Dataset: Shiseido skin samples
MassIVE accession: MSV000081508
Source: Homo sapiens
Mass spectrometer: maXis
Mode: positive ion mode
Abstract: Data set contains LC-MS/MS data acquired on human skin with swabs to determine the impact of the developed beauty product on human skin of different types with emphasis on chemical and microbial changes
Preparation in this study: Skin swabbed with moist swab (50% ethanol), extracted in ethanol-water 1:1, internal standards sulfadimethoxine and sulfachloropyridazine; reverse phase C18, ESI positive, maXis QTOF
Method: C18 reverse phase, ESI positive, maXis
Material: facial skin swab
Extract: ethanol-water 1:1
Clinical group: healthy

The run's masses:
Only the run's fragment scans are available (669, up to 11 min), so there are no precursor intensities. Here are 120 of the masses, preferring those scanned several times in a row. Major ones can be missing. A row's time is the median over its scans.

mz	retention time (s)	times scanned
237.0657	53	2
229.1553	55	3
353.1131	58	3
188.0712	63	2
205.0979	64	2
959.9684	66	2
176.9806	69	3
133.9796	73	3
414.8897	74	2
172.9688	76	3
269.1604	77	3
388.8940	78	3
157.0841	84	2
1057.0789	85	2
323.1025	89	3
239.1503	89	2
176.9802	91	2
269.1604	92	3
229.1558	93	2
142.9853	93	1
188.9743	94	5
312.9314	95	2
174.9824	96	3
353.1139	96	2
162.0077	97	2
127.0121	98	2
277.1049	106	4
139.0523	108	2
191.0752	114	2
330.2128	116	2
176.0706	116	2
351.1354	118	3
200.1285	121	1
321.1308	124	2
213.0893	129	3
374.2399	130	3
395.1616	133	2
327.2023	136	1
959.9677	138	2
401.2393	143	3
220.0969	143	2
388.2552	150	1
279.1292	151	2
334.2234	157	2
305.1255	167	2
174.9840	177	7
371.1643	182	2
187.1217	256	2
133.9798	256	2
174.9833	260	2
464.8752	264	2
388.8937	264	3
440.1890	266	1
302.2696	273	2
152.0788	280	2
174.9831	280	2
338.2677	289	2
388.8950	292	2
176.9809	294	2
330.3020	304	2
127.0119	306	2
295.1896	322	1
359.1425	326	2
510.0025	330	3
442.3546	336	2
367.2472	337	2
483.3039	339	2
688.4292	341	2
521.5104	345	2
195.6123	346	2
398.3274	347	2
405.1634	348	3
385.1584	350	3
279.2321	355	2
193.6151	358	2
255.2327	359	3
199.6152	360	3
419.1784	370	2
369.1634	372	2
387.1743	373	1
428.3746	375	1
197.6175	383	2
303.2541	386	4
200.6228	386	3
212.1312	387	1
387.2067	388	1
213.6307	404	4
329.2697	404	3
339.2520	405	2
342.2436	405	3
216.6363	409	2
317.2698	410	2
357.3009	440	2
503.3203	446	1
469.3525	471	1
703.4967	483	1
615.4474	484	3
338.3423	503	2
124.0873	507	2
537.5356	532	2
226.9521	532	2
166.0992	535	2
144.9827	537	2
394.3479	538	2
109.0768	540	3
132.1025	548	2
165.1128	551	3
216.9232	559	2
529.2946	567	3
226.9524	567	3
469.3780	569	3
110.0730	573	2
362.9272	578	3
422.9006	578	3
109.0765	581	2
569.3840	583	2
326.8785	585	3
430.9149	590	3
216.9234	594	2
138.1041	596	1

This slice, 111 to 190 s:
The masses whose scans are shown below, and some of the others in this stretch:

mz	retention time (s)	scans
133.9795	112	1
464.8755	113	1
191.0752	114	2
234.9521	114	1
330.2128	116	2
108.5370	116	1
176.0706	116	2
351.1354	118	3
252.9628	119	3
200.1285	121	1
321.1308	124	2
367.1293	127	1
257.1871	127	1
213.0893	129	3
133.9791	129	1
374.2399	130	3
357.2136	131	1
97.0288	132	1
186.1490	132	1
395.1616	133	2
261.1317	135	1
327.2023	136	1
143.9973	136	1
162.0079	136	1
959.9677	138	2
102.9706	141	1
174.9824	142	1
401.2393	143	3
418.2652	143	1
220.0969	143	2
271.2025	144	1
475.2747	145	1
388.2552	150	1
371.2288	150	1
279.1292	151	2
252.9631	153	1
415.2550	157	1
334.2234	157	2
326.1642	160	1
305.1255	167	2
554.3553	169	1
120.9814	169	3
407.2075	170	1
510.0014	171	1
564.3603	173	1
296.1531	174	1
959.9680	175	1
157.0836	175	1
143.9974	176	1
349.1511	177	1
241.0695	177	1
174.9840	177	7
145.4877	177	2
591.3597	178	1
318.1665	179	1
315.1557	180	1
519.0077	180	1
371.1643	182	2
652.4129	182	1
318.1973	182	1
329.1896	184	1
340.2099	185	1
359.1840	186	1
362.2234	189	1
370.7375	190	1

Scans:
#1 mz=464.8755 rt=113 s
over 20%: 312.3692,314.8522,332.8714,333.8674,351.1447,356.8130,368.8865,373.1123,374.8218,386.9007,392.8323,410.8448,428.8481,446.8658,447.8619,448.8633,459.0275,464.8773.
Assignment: Neutral losses: H2O to 446.8658, 3 H2O to 410.8448. No formula scored well. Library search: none.

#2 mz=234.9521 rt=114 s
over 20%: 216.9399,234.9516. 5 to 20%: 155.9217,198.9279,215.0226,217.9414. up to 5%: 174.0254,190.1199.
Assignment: Likely inorganic or metal-containing ion. This scan alone may not settle the call. (p = 0.78)

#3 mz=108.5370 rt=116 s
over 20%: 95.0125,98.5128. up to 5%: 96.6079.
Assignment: Likely inorganic or metal-containing ion. This scan alone may not settle the call. (p = 0.78)

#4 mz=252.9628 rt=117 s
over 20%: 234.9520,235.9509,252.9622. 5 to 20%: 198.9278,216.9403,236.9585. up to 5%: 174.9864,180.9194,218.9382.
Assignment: Likely inorganic or metal-containing ion. (p = 0.80)

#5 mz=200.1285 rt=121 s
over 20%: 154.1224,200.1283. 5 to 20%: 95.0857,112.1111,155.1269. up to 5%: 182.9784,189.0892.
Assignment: Likely formula C10H17NO3 ([M+H]+, ion C10H18NO3+). This scan alone may not settle the call. (p = 0.80).
Assigned peaks: 95.0857 = C7H11+; 112.1111 = C7H14N+ loss of C3H4O3; 154.1224 = C9H16NO+ loss of CH2O2; 200.1283 = precursor
Ranked candidates for C10H17NO3 [M+H]+: 0.13 1-acetamido-4-methylcyclohexane-1-carboxylic acid, CC(=O)NC1(C(=O)O)CCC(C)CC1; 0.87 other

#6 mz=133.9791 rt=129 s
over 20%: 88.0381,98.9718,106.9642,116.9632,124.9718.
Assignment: Likely inorganic or metal-containing ion. This scan alone may not settle the call. (p = 0.70)

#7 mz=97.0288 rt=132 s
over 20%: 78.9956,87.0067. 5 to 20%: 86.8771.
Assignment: Ion formula probably C5H5O2+.

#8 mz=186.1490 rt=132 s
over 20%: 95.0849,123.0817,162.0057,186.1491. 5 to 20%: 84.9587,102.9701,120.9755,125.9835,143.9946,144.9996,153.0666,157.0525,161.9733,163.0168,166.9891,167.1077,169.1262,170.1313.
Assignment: Ion formula probably C10H20NO2+.

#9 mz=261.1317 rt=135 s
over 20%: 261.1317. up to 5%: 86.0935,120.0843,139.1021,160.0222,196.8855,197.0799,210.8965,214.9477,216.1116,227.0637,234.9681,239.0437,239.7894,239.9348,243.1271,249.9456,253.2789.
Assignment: Ion formula probably C10H22NaO6+. This ion alone may not settle the call.

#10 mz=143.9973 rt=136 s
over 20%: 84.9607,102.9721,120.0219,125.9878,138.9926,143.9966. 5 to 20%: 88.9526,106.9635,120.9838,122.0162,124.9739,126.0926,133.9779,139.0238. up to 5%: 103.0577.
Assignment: Likely inorganic or metal-containing ion. (p = 0.80)

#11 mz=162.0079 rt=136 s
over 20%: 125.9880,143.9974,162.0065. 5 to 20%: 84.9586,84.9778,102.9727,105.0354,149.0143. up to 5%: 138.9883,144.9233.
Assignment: Likely inorganic or metal-containing ion. (p = 0.80)

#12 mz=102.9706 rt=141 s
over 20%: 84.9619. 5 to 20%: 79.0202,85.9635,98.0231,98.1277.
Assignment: Likely inorganic or metal-containing ion. This scan alone may not settle the call. (p = 0.77)

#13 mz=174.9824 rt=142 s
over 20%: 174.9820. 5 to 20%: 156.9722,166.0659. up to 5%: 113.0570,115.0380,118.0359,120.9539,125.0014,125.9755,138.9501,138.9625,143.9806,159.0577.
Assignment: Likely inorganic or metal-containing ion. This scan alone may not settle the call. (p = 0.73)

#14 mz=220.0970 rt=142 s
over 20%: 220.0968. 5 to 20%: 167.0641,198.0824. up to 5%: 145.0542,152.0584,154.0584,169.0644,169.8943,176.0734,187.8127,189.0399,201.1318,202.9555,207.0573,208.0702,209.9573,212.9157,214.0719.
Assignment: Ion formula probably C12H14NO3+. This scan alone may not settle the call.

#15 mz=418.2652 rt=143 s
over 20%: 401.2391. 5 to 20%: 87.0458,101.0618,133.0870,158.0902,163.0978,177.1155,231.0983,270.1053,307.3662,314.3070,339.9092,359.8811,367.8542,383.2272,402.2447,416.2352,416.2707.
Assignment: Ion formula probably C17H40NO10+. This ion alone may not settle the call. (p = 0.86).
Assigned peaks: 87.0458 = C4H7O2+; 133.0870 = C6H13O3+; 163.0978 = C7H15O4+; 383.2272 = C17H35O9+ loss of H2O + NH3; 401.2391 = C17H37O10+ loss of NH3

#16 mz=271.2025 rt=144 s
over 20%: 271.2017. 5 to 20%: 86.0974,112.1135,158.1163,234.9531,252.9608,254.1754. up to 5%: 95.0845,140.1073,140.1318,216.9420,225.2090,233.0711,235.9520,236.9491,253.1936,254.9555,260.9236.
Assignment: Ion formula probably C14H27N2O3+. (p = 0.55).
Assigned peaks: 86.0974 = C5H12N+; 95.0845 = C7H11+; 112.1135 = C7H14N+; 140.1073 = C8H14NO+; 158.1163 = C8H16NO2+; 253.1936 = C14H25N2O2+ loss of H2O; 254.1754 = C14H24NO3+ loss of NH3; 271.2017 = precursor

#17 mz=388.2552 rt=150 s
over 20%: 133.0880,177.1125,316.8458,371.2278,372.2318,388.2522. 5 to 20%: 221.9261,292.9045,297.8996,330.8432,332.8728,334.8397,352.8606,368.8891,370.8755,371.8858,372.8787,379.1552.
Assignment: The ion is C16H38NO9+. This scan alone may not settle the call.

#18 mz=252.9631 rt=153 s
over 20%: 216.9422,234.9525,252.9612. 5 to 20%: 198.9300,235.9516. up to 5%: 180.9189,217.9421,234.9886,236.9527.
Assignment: Likely inorganic or metal-containing ion. (p = 0.80)

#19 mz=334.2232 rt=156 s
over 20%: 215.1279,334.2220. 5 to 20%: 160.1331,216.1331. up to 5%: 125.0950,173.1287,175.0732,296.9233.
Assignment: Ion formula probably C16H32NO6+. (p = 0.52).
Assigned peaks: 160.1331 = C8H18NO2+; 215.1279 = C11H19O4+; 334.2220 = precursor
Ranked candidates for C16H32NO6 [M]+: 0.15 C[N+](CCO)(CCO)CCOC(=O)CCCCCCCC(=O)O (in silico); 0.85 other

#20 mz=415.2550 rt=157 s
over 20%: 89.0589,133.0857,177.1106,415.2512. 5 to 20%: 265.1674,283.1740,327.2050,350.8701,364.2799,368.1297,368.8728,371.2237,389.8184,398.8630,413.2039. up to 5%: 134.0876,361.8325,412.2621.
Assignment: [M+H]+ of C18H38O10, probably Nonaethylene glycol, OCCOCCOCCOCCOCCOCCOCCOCCOCCO. (p = 0.82). Likely class: Organooxygen compounds.
Assigned peaks: 89.0589 = C4H9O2+ (piece *CCOCCO); 133.0857 = C6H13O3+ (piece *CCOCCOCCO); 177.1106 = C8H17O4+ (piece *CCOCCOCCOCCO); 265.1674 = C12H25O6+ (piece *CCOCCOCCOCCOCCOCCO); 283.1740 = C12H27O7+ (piece *OCCOCCOCCOCCOCCOCCO); 327.2050 = C14H31O8+ (piece *OCCOCCOCCOCCOCCOCCOCCO); 371.2237 = C16H35O9+ loss of C2H4O; 415.2512 = precursor
Ranked candidates for C18H38O10 [M+H]+: 0.82 Nonaethylene glycol, OCCOCCOCCOCCOCCOCCOCCOCCOCCO; 0.06 OCCOCCOCCOCC(COCCO)COCCOCCOCCO; 0.12 other

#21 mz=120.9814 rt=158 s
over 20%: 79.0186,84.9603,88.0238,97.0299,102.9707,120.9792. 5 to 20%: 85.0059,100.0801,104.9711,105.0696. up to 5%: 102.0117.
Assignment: Likely inorganic or metal-containing ion. This scan alone may not settle the call. (p = 0.69)

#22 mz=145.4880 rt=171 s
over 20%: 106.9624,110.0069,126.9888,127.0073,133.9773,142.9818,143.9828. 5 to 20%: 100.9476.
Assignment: Likely inorganic or metal-containing ion. (p = 0.80)

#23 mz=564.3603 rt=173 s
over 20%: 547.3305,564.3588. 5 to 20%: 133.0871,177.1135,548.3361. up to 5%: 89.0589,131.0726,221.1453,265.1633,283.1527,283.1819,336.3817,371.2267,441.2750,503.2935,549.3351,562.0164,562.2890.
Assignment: [M+NH4]+ of C24H50O13, probably dodecaethylene glycol, OCCOCCOCCOCCOCCOCCOCCOCCOCCOCCOCCOCCO. (p = 0.79). Likely class: Organooxygen compounds.
Assigned peaks: 89.0589 = C4H9O2+ (piece *CCOCCO); 133.0871 = C6H13O3+ (piece *CCOCCOCCO); 177.1135 = C8H17O4+ (piece *CCOCCOCCOCCO); 265.1633 = C12H25O6+ (piece *CCOCCOCCOCCOCCOCCO); 283.1527 = C15H23O5+; 371.2267 = C16H35O9+ (piece *OCCOCCOCCOCCOCCOCCOCCOCCO); 547.3305 = C24H51O13+ loss of NH3; 564.3588 = precursor
Ranked candidates for C24H50O13 [M+NH4]+: 0.79 dodecaethylene glycol, OCCOCCOCCOCCOCCOCCOCCOCCOCCOCCOCCOCCO; 0.21 other

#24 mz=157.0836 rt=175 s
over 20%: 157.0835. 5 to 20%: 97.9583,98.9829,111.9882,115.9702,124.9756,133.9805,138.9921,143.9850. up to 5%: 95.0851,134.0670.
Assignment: Likely inorganic or metal-containing ion. This scan alone may not settle the call. (p = 0.70)

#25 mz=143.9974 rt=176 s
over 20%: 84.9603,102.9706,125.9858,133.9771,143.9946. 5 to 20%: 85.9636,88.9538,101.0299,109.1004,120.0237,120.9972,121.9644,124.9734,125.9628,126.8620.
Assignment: Likely inorganic or metal-containing ion. (p = 0.80)

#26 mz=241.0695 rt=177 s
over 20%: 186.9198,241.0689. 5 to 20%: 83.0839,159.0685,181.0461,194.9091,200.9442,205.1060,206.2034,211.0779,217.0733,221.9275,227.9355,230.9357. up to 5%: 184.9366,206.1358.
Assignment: Ion formula probably C9H14NaO6+.

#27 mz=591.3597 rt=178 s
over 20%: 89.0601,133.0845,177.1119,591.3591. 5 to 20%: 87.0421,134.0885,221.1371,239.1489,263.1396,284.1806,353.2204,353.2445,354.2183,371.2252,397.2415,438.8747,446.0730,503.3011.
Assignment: [M+H]+ of C26H54O14, probably HO-PEG13-OH, OCCOCCOCCOCCOCCOCCOCCOCCOCCOCCOCCOCCOCCO. (p = 0.86). Likely class: Organooxygen compounds.
Assigned peaks: 89.0601 = C4H9O2+ (piece *CCOCCO); 133.0845 = C6H13O3+ (piece *CCOCCOCCO); 177.1119 = C8H17O4+ (piece *CCOCCOCCOCCO); 221.1371 = C10H21O5+ (piece *CCOCCOCCOCCOCCO); 239.1489 = C10H23O6+ (piece *OCCOCCOCCOCCOCCO); 353.2204 = C16H33O8+ (piece *CCOCCOCCOCCOCCOCCOCCOCCO); 371.2252 = C16H35O9+ (piece *OCCOCCOCCOCCOCCOCCOCCOCCO); 397.2415 = C18H37O9+ (piece *CCOCCOCCOCCOCCOCCOCCOCCOCCO); 503.3011 = C22H47O12+ (piece *OCCOCCOCCOCCOCCOCCOCCOCCOCCOCCOCCO); 591.3591 = precursor
Ranked candidates for C26H54O14 [M+H]+: 0.86 HO-PEG13-OH, OCCOCCOCCOCCOCCOCCOCCOCCOCCOCCOCCOCCOCCO; 0.14 other

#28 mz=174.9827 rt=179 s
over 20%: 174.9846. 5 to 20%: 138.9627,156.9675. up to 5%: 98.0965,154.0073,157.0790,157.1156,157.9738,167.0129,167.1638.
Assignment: Likely inorganic or metal-containing ion. This scan alone may not settle the call. (p = 0.74)

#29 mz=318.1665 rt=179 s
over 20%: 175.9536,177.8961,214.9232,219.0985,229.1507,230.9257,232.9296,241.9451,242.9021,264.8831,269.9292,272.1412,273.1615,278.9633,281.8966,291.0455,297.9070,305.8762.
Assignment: Ion formula probably C16H25NNaO4+. This ion alone may not settle the call. Some main peaks are unassigned, so the spectrum may be mixed.

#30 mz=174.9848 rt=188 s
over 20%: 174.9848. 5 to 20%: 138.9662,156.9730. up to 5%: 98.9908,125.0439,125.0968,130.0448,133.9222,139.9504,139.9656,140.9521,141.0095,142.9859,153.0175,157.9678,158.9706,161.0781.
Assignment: Likely inorganic or metal-containing ion. This scan alone may not settle the call. (p = 0.78)

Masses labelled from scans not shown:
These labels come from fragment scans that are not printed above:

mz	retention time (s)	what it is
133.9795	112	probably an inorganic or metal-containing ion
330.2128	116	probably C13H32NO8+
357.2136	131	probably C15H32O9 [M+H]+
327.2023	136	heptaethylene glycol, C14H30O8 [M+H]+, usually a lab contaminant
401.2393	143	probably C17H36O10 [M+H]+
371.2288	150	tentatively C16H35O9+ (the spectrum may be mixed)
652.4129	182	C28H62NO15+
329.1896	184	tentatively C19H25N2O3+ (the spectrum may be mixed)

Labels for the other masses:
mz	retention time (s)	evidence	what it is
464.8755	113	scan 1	not assigned
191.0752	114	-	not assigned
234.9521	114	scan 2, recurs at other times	probably an inorganic or metal-containing ion (perhaps background, or a peak's tail)
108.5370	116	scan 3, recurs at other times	probably an inorganic or metal-containing ion (perhaps background, or a peak's tail)
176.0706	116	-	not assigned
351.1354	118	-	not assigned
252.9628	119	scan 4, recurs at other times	probably an inorganic or metal-containing ion (perhaps background, or a peak's tail)
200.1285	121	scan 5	probably C10H17NO3 [M+H]+
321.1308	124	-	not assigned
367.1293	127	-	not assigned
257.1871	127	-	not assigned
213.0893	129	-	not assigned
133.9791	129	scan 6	probably an inorganic or metal-containing ion
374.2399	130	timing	probably [M+NH4]+ of the molecule that gives 357.2136 (C15H32O9)
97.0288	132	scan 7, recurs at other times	tentatively C5H5O2+ (perhaps background, or a peak's tail)
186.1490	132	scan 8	tentatively C10H20NO2+
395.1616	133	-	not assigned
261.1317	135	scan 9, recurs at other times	tentatively C10H22NaO6+ (perhaps background, or a peak's tail)
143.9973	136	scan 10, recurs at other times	probably an inorganic or metal-containing ion (perhaps background, or a peak's tail)
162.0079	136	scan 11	probably an inorganic or metal-containing ion
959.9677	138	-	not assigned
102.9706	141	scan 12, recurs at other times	probably an inorganic or metal-containing ion (perhaps background, or a peak's tail)
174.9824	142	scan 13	probably an inorganic or metal-containing ion
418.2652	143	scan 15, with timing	probably [M+NH4]+ of the molecule that gives 401.2393 (C17H36O10)
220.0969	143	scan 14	tentatively C12H14NO3+
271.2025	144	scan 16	tentatively C14H27N2O3+
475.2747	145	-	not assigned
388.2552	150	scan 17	probably C16H38NO9+
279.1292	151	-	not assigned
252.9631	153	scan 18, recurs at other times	probably an inorganic or metal-containing ion (perhaps background, or a peak's tail)
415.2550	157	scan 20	likely Nonaethylene glycol, C18H38O10 [M+H]+, usually a lab contaminant
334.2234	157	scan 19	tentatively C16H32NO6+
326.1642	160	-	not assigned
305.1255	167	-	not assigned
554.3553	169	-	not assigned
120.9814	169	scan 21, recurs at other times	probably an inorganic or metal-containing ion (perhaps background, or a peak's tail)
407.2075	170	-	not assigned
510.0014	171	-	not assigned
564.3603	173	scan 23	likely dodecaethylene glycol, C24H50O13 [M+NH4]+, usually a lab contaminant
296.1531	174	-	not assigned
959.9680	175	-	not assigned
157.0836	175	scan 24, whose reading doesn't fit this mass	not assigned
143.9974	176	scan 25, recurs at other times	probably an inorganic or metal-containing ion (perhaps background, or a peak's tail)
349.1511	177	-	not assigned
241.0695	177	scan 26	tentatively C9H14NaO6+
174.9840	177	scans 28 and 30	probably an inorganic or metal-containing ion
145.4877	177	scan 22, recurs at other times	probably an inorganic or metal-containing ion (perhaps background, or a peak's tail)
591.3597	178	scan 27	likely HO-PEG13-OH, C26H54O14 [M+H]+, usually a lab contaminant
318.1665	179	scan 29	tentatively C16H25NNaO4+ (the spectrum may be mixed)
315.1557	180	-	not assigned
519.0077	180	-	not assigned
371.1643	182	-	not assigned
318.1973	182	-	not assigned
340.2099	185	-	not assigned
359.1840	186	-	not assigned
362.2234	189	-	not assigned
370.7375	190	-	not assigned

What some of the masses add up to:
- At 131 s, 2 masses probably come from one molecule, C15H32O9: 357.2136 [M+H]+ and 374.2399 [M+NH4]+.
- At 143 s, 2 masses probably come from one molecule, C17H36O10: 401.2393 [M+H]+ and 418.2652 [M+NH4]+.